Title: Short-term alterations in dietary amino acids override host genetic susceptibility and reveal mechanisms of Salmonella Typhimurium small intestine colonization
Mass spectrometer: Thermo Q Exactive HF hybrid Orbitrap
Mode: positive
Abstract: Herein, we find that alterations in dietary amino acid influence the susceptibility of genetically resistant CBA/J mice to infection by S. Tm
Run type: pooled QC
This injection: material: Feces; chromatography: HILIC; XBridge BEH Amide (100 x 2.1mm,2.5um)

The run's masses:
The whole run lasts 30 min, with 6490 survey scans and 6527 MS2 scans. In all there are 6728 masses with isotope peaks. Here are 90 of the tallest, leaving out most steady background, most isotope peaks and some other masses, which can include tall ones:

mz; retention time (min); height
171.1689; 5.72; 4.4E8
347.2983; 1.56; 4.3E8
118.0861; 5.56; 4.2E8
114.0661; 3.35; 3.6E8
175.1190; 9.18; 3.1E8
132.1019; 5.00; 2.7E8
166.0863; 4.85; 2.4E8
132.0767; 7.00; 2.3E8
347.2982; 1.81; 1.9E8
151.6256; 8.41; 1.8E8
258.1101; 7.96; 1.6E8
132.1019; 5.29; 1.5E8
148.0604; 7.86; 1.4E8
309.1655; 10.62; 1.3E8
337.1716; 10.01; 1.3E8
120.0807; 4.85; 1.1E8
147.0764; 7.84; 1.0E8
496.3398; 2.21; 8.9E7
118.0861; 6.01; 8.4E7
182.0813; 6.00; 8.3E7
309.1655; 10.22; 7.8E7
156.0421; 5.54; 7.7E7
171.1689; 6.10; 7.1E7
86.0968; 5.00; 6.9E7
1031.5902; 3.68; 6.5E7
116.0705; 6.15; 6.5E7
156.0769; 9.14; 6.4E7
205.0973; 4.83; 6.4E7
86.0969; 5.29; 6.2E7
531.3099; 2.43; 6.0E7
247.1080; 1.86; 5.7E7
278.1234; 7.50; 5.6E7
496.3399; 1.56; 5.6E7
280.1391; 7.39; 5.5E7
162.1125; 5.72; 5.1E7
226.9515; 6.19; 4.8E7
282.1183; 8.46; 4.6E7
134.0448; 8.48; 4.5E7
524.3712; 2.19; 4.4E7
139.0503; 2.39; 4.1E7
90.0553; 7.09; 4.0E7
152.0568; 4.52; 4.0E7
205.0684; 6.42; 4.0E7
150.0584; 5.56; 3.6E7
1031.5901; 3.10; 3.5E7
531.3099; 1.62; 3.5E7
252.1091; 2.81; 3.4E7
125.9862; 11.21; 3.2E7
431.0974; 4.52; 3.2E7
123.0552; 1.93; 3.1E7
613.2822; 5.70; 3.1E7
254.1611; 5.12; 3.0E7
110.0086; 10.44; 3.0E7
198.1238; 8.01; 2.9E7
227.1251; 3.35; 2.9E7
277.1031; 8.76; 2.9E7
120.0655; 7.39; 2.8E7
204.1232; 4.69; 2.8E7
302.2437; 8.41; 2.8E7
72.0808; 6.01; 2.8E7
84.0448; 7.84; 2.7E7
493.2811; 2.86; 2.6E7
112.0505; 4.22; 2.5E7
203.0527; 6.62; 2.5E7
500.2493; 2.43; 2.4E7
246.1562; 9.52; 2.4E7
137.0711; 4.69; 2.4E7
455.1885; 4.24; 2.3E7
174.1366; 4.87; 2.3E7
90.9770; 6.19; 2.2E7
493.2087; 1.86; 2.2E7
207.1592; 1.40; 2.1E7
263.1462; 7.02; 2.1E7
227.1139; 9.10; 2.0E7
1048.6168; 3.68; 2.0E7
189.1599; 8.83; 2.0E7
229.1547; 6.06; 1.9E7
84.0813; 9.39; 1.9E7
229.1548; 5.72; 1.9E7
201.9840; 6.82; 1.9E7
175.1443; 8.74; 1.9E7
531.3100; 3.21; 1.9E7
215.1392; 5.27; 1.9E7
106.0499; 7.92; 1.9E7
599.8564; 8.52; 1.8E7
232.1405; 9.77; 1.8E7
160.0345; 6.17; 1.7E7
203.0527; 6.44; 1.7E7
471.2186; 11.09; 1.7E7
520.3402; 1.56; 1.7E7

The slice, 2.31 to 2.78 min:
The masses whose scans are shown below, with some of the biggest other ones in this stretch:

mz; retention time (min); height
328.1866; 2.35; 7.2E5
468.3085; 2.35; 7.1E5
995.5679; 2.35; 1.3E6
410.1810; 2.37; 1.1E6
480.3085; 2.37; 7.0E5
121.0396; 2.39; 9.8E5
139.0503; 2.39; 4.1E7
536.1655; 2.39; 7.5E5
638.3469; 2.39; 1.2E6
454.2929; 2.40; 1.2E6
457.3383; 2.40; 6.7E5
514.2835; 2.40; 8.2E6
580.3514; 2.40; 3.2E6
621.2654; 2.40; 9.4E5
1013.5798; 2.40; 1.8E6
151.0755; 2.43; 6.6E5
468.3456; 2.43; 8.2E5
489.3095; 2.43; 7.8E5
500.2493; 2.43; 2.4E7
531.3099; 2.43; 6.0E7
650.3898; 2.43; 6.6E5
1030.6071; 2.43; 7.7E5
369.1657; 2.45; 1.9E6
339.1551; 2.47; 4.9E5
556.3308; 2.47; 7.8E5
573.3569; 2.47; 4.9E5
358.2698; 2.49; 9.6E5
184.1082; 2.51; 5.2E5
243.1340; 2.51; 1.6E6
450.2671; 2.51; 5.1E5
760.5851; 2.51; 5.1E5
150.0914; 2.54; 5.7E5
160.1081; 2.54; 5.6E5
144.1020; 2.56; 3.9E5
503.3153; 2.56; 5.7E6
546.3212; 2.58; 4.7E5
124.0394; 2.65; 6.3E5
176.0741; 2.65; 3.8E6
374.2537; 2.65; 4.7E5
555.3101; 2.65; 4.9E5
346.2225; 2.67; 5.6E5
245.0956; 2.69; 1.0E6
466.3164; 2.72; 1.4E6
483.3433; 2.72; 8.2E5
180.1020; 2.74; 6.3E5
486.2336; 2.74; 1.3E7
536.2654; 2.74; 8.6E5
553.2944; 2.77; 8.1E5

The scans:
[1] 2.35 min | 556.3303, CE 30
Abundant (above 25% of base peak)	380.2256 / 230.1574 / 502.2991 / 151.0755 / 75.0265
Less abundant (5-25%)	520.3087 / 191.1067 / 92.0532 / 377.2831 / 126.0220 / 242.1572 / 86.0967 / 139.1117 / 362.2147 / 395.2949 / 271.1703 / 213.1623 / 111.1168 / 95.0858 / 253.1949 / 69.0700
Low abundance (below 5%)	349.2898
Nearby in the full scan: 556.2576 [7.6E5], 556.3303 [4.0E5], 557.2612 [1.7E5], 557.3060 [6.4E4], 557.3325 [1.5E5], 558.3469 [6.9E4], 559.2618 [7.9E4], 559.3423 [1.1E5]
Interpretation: Ion C29H50NO7S+, likely [M+H]+ of C29H49NO7S; structure open. Class: Steroids and steroid derivatives. The spectrum may be mixed.
Peaks: m/z 520.3087 C29H46NO5S+ loss of 2 H2O; m/z 502.2991 C29H44NO4S+ loss of 3 H2O; m/z 395.2949 C27H39O2+; m/z 380.2256 C21H34NO3S+ loss of C8H16O4; m/z 362.2147 C21H32NO2S+ loss of C8H18O5; m/z 349.2898 C26H37+; m/z 271.1703 C18H23O2+; m/z 253.1949 C19H25+; m/z 242.1572 C13H24NOS+; m/z 230.1574 C12H24NOS+; m/z 191.1067 C12H15O2+; m/z 151.0755 C9H11O2+; m/z 139.1117 C9H15O+; m/z 126.0220 C2H8NO3S+; m/z 111.1168 C8H15+; m/z 95.0858 C7H11+; m/z 92.0532 C3H10NS+; m/z 86.0967 C5H12N+; m/z 75.0265 C3H7S+; m/z 69.0700 C5H9+

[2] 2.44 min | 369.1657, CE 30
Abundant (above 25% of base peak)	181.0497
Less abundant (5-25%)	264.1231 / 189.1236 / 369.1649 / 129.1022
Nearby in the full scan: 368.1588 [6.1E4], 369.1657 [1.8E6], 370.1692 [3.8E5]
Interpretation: Ion C17H25N2O7+, likely [M+H]+ of C17H24N2O7; structure open. Class: Carboxylic acids and derivatives.
Peaks: m/z 369.1649 precursor; m/z 264.1231 C14H18NO4+ loss of C3H7NO3; m/z 189.1236 C8H17N2O3+ loss of C9H8O4; m/z 181.0497 C9H9O4+ loss of C8H16N2O3; m/z 129.1022 C6H13N2O+
Candidates for C17H24N2O7 [M+H]+, with the chance of each: COc1cc(C(=O)NCCCCC(NC(C)=O)C(=O)O)cc(OC)c1O (in silico): 0.21; something else: 0.79

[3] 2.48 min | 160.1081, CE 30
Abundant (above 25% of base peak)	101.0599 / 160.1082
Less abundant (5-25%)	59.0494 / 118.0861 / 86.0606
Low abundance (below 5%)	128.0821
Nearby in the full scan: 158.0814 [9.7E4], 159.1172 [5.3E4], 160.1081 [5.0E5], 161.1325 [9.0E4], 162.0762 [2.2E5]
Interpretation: Ion C6H14N3O2+, likely [M+H]+ of C6H13N3O2; structure open. Class: Carboxylic acids and derivatives.
Peaks: m/z 160.1082 precursor; m/z 128.0821 C5H10N3O+ loss of CH4O; m/z 118.0861 C5H12NO2+ loss of CH2N2; m/z 101.0599 C5H9O2+ loss of CH5N3; m/z 86.0606 C4H8NO+ loss of C2H6N2O; m/z 59.0494 C3H7O+ loss of C3H7N3O
Candidates for C6H13N3O2 [M+H]+, with the chance of each: Guanidinobutyric acid methyl ester, COC(=O)CCCNC(=N)N: 0.49; something else: 0.51

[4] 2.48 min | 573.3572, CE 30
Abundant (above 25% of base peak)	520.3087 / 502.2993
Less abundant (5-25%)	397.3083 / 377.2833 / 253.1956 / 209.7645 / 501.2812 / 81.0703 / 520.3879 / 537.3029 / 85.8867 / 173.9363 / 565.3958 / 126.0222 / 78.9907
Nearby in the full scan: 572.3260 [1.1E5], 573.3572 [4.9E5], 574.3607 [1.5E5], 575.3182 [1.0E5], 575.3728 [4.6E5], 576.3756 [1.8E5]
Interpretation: Comes out with scan 1, and the two masses fit one molecule, C29H49NO7S, as [M+H]+ there and [M+NH4]+ here. That would make the ion C29H53N2O7S+.
Peaks: m/z 520.3087 C29H46NO5S+ loss of 2 H2O + NH3; m/z 502.2993 C29H44NO4S+; m/z 253.1956 C19H25+; m/z 126.0222 C2H8NO3S+; m/z 81.0703 C6H9+

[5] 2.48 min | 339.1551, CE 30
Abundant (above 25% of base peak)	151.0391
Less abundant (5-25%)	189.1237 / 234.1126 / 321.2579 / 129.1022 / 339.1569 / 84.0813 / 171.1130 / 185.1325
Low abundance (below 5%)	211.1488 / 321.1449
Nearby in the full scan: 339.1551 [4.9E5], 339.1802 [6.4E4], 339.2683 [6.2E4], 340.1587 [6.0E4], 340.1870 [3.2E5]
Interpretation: Ion C16H23N2O6+, likely [M+H]+ of C16H22N2O6; structure open. Class: Carboxylic acids and derivatives.
Peaks: m/z 339.1569 precursor; m/z 321.1449 C16H21N2O5+ loss of H2O; m/z 234.1126 C13H16NO3+ loss of C3H7NO3; m/z 189.1237 C8H17N2O3+ loss of C8H6O3; m/z 185.1325 C14H17+ loss of C2H6N2O6; m/z 171.1130 C8H15N2O2+ loss of C8H8O4; m/z 151.0391 C8H7O3+ loss of C8H16N2O3; m/z 129.1022 C6H13N2O+; m/z 84.0813 C5H10N+
Candidates for C16H22N2O6 [M+H]+, with the chance of each: COc1cccc(C(=O)NCCCCC(NC(C)=O)C(=O)O)c1O (in silico): 0.12; COc1cc(C(=O)NCCCCC(NC(C)=O)C(=O)O)ccc1O (in silico): 0.03; something else: 0.85

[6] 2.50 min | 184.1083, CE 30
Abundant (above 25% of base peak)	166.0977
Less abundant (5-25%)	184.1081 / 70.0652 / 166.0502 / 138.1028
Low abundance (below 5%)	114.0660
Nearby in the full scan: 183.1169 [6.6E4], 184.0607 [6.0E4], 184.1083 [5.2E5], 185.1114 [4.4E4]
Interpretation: Ion formula C8H14N3O2+; adduct and structure open.
Peaks: m/z 184.1081 precursor; m/z 166.0977 C8H12N3O+ loss of H2O; m/z 138.1028 C7H12N3+ loss of CH2O2; m/z 114.0660 C4H8N3O+ loss of C4H6O; m/z 70.0652 C4H8N+ loss of C4H6N2O2

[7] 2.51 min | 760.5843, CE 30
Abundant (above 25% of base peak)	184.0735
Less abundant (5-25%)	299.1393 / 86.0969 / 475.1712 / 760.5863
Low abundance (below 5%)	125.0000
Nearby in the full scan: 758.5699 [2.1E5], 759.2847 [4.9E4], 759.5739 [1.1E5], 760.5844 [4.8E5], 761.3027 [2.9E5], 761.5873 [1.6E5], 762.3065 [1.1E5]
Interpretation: Level 3: PC 34:1 | C42H82NO8P | [M+H]+.
Peaks: m/z 760.5863 precursor; m/z 184.0735 C5H15NO4P+; m/z 125.0000 C2H6O4P+; m/z 86.0969 C5H12N+

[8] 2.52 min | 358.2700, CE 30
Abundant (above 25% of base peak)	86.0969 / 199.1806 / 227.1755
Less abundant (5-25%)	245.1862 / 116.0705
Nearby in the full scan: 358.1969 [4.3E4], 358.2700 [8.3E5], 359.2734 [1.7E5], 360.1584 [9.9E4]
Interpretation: Ion C18H36N3O4+, likely [M+H]+ of C18H35N3O4; structure open.
Peaks: m/z 245.1862 C12H25N2O3+ loss of C6H11NO; m/z 227.1755 C12H23N2O2+ loss of C6H13NO2; m/z 199.1806 C11H23N2O+ loss of C7H13NO3; m/z 116.0705 C5H10NO2+; m/z 86.0969 C5H12N+
Candidates for C18H35N3O4 [M+H]+, with the chance of each: Leu-leu-leu, CC(C)CC(N)C(=O)NC(CC(C)C)C(=O)NC(CC(C)C)C(=O)O: 0.15; Ile-Ile-Ile, CCC(C)C(N)C(=O)NC(C(=O)NC(C(=O)O)C(C)CC)C(C)CC: 0.04; something else: 0.81

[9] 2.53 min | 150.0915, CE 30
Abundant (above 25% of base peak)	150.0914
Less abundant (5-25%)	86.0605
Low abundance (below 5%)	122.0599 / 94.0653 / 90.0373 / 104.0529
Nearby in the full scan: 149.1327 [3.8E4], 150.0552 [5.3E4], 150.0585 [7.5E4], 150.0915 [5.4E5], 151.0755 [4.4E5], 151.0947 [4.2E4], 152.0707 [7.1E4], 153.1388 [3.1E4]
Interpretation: Ion formula probably C9H12NO+.
Peaks: m/z 150.0914 precursor; m/z 122.0599 C7H8NO+ loss of C2H4; m/z 94.0653 C6H8N+ loss of C3H4O; m/z 86.0605 C4H8NO+ loss of C5H4

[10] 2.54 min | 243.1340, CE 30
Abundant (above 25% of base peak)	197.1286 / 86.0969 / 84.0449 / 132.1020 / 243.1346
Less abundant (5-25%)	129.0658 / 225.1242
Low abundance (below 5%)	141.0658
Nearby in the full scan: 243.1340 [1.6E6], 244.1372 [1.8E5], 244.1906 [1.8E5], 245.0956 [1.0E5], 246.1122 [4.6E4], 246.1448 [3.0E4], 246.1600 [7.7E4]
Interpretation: Ion formula C11H19N2O4+; adduct and structure open. Class: Carboxylic acids and derivatives.
Peaks: m/z 243.1346 precursor; m/z 225.1242 C11H17N2O3+ loss of H2O; m/z 197.1286 C10H17N2O2+ loss of CH2O2; m/z 141.0658 C6H9N2O2+ loss of C5H10O2; m/z 132.1020 C6H14NO2+ loss of C5H5NO2; m/z 129.0658 C5H9N2O2+ loss of C6H10O2; m/z 86.0969 C5H12N+ loss of C6H7NO4; m/z 84.0449 C4H6NO+ loss of C7H13NO3

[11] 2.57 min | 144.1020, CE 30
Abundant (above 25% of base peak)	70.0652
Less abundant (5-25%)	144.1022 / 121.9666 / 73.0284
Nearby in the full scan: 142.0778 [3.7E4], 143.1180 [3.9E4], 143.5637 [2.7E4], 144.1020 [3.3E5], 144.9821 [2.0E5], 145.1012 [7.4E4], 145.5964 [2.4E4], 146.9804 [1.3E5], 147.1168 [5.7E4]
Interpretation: Ion formula C7H14NO2+; adduct and structure open.
Peaks: m/z 144.1022 precursor; m/z 73.0284 C3H5O2+ loss of C4H9N; m/z 70.0652 C4H8N+ loss of C3H6O2

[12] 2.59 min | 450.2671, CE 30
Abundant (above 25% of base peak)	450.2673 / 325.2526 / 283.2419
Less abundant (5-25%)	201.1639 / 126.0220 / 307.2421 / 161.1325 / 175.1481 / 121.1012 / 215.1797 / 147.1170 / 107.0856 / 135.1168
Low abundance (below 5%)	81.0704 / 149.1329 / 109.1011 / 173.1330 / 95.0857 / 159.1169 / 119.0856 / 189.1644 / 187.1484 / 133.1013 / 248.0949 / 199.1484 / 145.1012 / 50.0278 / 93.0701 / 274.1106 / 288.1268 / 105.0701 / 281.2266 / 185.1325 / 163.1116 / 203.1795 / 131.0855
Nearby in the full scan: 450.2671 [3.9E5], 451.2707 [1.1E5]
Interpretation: Ion formula C25H40NO4S+; adduct and structure open. Class: Steroids and steroid derivatives.
Peaks: m/z 450.2673 precursor; m/z 325.2526 C23H33O+ loss of C2H7NO3S; m/z 307.2421 C23H31+; m/z 288.1268 C13H22NO4S+ loss of C12H18; m/z 283.2419 C21H31+ loss of C4H9NO4S; m/z 281.2266 C21H29+ loss of C4H11NO4S; m/z 274.1106 C12H20NO4S+ loss of C13H20; m/z 248.0949 C10H18NO4S+; m/z 215.1797 C16H23+; m/z 203.1795 C15H23+; m/z 201.1639 C15H21+; m/z 199.1484 C15H19+; m/z 189.1644 C14H21+; m/z 187.1484 C14H19+; m/z 185.1325 C14H17+; m/z 175.1481 C13H19+; m/z 173.1330 C13H17+; m/z 163.1116 C11H15O+; m/z 161.1325 C12H17+; m/z 159.1169 C12H15+; m/z 149.1329 C11H17+; m/z 147.1170 C11H15+; m/z 145.1012 C11H13+; m/z 135.1168 C10H15+; m/z 133.1013 C10H13+; m/z 131.0855 C10H11+; m/z 126.0220 C2H8NO3S+; m/z 121.1012 C9H13+; m/z 119.0856 C9H11+; m/z 109.1011 C8H13+; m/z 107.0856 C8H11+; m/z 105.0701 C8H9+; m/z 95.0857 C7H11+; m/z 93.0701 C7H9+; m/z 81.0704 C6H9+

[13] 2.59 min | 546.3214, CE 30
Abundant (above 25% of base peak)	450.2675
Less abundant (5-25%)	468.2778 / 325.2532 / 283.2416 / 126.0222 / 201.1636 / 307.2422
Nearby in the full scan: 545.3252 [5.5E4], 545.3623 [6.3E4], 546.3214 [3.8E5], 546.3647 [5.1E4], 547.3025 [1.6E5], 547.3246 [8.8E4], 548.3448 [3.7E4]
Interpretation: Ion formula C26H48N3O7S+; adduct and structure open. Another ion of the same compound would help confirm this.
Peaks: m/z 468.2778 C25H42NO5S+ loss of CH6N2O2; m/z 450.2675 C25H40NO4S+; m/z 325.2532 C23H33O+; m/z 283.2416 C21H31+; m/z 201.1636 C15H21+; m/z 126.0222 C2H8NO3S+

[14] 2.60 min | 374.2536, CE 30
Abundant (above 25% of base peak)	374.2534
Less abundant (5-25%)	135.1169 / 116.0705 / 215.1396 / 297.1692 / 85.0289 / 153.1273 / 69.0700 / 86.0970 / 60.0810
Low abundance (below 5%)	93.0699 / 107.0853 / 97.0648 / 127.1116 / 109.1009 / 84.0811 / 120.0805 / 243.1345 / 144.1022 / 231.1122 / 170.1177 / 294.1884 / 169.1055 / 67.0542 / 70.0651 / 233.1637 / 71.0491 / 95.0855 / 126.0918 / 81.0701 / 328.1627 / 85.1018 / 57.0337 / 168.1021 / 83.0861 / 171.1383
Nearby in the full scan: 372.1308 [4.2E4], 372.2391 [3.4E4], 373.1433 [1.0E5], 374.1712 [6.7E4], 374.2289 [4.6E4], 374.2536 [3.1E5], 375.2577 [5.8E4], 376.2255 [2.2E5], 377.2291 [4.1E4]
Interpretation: [M+H]+ of CAR 12:1;O2, C19H35NO6 (rule-based lipid annotation). The places of the oxygens and of any double bond are not determined.
Peaks: m/z 374.2534 precursor; m/z 297.1692 C16H25O5+; m/z 171.1383 C10H19O2+; m/z 170.1177 C9H16NO2+; m/z 168.1021 C9H14NO2+; m/z 153.1273 C10H17O+; m/z 144.1022 C7H14NO2+; m/z 135.1169 C10H15+; m/z 127.1116 C8H15O+; m/z 126.0918 C7H12NO+; m/z 120.0805 C8H10N+; m/z 116.0705 C5H10NO2+; m/z 109.1009 C8H13+; m/z 107.0853 C8H11+; m/z 97.0648 C6H9O+; m/z 95.0855 C7H11+; m/z 93.0699 C7H9+; m/z 86.0970 C5H12N+; m/z 85.1018 C6H13+; m/z 85.0289 C4H5O2+; m/z 84.0811 C5H10N+; m/z 83.0861 C6H11+; m/z 81.0701 C6H9+; m/z 71.0491 C4H7O+; m/z 70.0651 C4H8N+; m/z 69.0700 C5H9+; m/z 67.0542 C5H7+; m/z 60.0810 C3H10N+; m/z 57.0337 C3H5O+

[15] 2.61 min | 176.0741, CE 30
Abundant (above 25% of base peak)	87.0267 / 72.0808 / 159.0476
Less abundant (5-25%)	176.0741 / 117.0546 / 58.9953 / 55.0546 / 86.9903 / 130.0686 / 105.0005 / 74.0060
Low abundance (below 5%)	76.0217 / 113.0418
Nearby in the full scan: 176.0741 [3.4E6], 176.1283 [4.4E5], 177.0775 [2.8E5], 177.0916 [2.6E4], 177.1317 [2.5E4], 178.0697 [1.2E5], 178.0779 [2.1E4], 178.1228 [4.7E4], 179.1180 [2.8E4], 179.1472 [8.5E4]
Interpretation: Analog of S-allyl-L-cysteine (C=CCSCC(N)C(=O)O); mass difference +14.0157, +CH2. So [M+H]+ of C7H13NO2S. The formula is firmer than the structure.
Peaks: m/z 176.0741 precursor; m/z 159.0476 C7H11O2S+ loss of NH3; m/z 130.0686 C6H12NS+ loss of CH2O2; m/z 113.0418 C6H9S+ loss of CH5NO2; m/z 87.0267 C4H7S+ loss of C3H7NO2; m/z 86.9903 C3H3OS+ loss of C4H11NO; m/z 74.0060 C2H4NS+ loss of C5H10O2; m/z 58.9953 C2H3S+ loss of C5H11NO2; m/z 55.0546 C4H7+ loss of C3H7NO2S

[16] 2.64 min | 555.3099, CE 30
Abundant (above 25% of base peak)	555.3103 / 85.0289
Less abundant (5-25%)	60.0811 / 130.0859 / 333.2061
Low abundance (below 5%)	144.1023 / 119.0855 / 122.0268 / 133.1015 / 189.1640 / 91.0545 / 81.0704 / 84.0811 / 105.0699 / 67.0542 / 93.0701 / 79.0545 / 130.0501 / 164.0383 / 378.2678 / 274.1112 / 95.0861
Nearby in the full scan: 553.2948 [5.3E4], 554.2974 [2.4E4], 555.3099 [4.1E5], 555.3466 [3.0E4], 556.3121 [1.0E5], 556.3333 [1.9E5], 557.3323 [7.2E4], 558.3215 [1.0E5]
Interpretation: Ion formula probably C28H47N2O7S+. Another ion of the same compound would help confirm this.
Peaks: m/z 555.3103 precursor; m/z 378.2678 C19H40NO4S+ loss of C9H7NO3; m/z 333.2061 C20H29O4+; m/z 274.1112 C12H20NO4S+; m/z 189.1640 C14H21+; m/z 164.0383 C5H10NO3S+; m/z 144.1023 C7H14NO2+; m/z 133.1015 C10H13+; m/z 130.0859 C6H12NO2+; m/z 130.0501 C5H8NO3+; m/z 122.0268 C3H8NO2S+; m/z 119.0855 C9H11+; m/z 105.0699 C8H9+; m/z 95.0861 C7H11+; m/z 93.0701 C7H9+; m/z 91.0545 C7H7+; m/z 85.0289 C4H5O2+; m/z 84.0811 C5H10N+; m/z 81.0704 C6H9+; m/z 79.0545 C6H7+; m/z 67.0542 C5H7+; m/z 60.0811 C3H10N+

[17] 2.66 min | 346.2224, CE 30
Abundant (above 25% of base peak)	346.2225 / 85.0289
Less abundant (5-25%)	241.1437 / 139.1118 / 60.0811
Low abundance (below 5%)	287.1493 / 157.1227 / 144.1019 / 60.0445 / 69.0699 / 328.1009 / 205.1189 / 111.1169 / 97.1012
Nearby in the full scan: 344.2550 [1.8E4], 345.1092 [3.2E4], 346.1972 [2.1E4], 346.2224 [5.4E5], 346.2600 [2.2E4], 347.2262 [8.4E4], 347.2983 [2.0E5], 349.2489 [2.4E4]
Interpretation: [M+H]+ of CAR 10:1;O2, C17H31NO6 (rule-based lipid annotation).
Peaks: m/z 346.2225 precursor; m/z 287.1493 C14H23O6+ loss of C3H9N; m/z 241.1437 C13H21O4+ loss of C4H11NO2; m/z 157.1227 C9H17O2+ loss of C8H15NO4; m/z 144.1019 C7H14NO2+; m/z 139.1118 C9H15O+; m/z 111.1169 C8H15+; m/z 97.1012 C7H13+; m/z 85.0289 C4H5O2+; m/z 69.0699 C5H9+; m/z 60.0811 C3H10N+; m/z 60.0445 C2H6NO+

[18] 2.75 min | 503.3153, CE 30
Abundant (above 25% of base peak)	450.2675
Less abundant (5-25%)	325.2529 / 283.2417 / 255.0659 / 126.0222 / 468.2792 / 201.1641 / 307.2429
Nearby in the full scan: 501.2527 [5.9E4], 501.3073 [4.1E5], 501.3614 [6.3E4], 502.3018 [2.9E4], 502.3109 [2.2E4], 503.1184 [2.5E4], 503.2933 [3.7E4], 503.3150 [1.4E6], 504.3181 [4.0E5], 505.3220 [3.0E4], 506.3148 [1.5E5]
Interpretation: [M+NH4]+ of C25H43NO6S: CC(CC(=O)NCCS(=O)(=O)O)C1CCC2C3C(O)CC4CC(O)CCC4(C)C3CCC12C, or an isomer much like it. Class: Steroids and steroid derivatives.
Peaks: m/z 468.2792 C25H42NO5S+ loss of H2O + NH3; m/z 450.2675 C25H40NO4S+ loss of 2 H2O + NH3; m/z 325.2529 C23H33O+; m/z 307.2429 C23H31+; m/z 201.1641 C15H21+; m/z 126.0222 C2H8NO3S+
Candidates for C25H43NO6S [M+NH4]+, with the chance of each: CC(CC(=O)NCCS(=O)(=O)O)C1CCC2C3C(O)CC4CC(O)CCC4(C)C3CCC12C: 0.41; CC(CC(=O)NCCS(=O)(=O)O)C1CCC2C1C(C)CC1C2C(O)CC2CC(O)CCC21C: 0.12; CC12CCC(O)CC1CCC1C2CC(O)C2(C)C(CCCC(=O)NCCS(=O)(=O)O)CCC12: 0.06; something else: 0.41

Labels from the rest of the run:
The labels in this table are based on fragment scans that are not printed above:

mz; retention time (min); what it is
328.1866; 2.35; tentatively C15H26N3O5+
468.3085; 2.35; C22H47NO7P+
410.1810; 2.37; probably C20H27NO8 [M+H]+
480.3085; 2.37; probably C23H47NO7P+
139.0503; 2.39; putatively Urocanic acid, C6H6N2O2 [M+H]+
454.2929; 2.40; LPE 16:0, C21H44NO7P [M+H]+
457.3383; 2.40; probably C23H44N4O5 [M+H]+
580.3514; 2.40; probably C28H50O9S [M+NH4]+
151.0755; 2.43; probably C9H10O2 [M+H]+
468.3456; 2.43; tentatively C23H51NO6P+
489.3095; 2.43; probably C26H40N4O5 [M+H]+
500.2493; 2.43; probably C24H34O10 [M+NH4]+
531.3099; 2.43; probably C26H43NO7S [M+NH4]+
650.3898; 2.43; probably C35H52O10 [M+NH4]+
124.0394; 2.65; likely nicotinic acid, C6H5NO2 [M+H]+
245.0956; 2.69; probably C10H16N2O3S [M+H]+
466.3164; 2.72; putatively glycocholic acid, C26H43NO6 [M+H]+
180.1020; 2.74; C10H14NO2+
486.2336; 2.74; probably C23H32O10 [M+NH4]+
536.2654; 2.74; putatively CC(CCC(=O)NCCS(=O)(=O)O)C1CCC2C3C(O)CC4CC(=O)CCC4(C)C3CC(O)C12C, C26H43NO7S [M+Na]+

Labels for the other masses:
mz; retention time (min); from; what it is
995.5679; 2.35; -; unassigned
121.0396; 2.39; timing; probably [M+H-H2O]+ of the molecule that gives 139.0503 (putatively Urocanic acid)
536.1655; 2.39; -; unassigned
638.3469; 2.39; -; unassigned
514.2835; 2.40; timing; probably [M+H]+ of the molecule that gives 531.3099 (C26H43NO7S)
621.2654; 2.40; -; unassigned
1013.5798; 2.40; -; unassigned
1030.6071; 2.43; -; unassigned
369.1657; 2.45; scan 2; probably C17H24N2O7 [M+H]+
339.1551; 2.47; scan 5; probably C16H22N2O6 [M+H]+
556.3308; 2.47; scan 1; probably C29H49NO7S [M+H]+ (the spectrum may be mixed)
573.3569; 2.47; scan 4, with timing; probably [M+NH4]+ of the molecule that gives 556.3308 (C29H49NO7S)
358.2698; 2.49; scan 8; probably C18H35N3O4 [M+H]+
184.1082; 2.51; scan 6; C8H14N3O2+
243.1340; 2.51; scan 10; C11H19N2O4+
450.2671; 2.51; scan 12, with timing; probably [M+H-2H2O]+ of the molecule that gives 503.3153 (C25H43NO6S)
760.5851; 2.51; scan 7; PC 34:1, C42H82NO8P [M+H]+
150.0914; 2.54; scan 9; tentatively C9H12NO+
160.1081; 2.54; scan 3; probably C6H13N3O2 [M+H]+
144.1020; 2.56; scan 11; C7H14NO2+
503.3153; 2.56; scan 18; CC(CC(=O)NCCS(=O)(=O)O)C1CCC2C3C(O)CC4CC(O)CCC4(C)C3CCC12C or an isomer, C25H43NO6S [M+NH4]+
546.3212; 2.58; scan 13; probably C26H48N3O7S+
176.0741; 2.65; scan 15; probably C7H13NO2S [M+H]+
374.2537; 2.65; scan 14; CAR 12:1;O2, C19H35NO6 [M+H]+
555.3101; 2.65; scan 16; tentatively C28H47N2O7S+
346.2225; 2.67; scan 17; CAR 10:1;O2, C17H31NO6 [M+H]+
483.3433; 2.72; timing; probably [M+NH4]+ of the molecule that gives 466.3164 (putatively glycocholic acid)
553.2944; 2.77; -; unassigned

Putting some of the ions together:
- At 2.39 min, 2 masses probably come from one molecule, putatively Urocanic acid (C6H6N2O2): 139.0503 [M+H]+ and 121.0396 [M+H-H2O]+.
- At 2.43 min, 2 masses probably come from one molecule, C26H43NO7S: 531.3099 [M+NH4]+ and 514.2835 [M+H]+.
- At 2.47 min, 2 masses probably come from one molecule, C29H49NO7S: 556.3308 [M+H]+ and 573.3569 [M+NH4]+.
- At 2.56 min, 2 masses probably come from one molecule, CC(CC(=O)NCCS(=O)(=O)O)C1CCC2C3C(O)CC4CC(O)CCC4(C)C3CCC12C or an isomer (C25H43NO6S): 503.3153 [M+NH4]+ and 450.2671 [M+H-2H2O]+.
- At 2.72 min, 2 masses probably come from one molecule, putatively glycocholic acid (C26H43NO6): 466.3164 [M+H]+ and 483.3433 [M+NH4]+.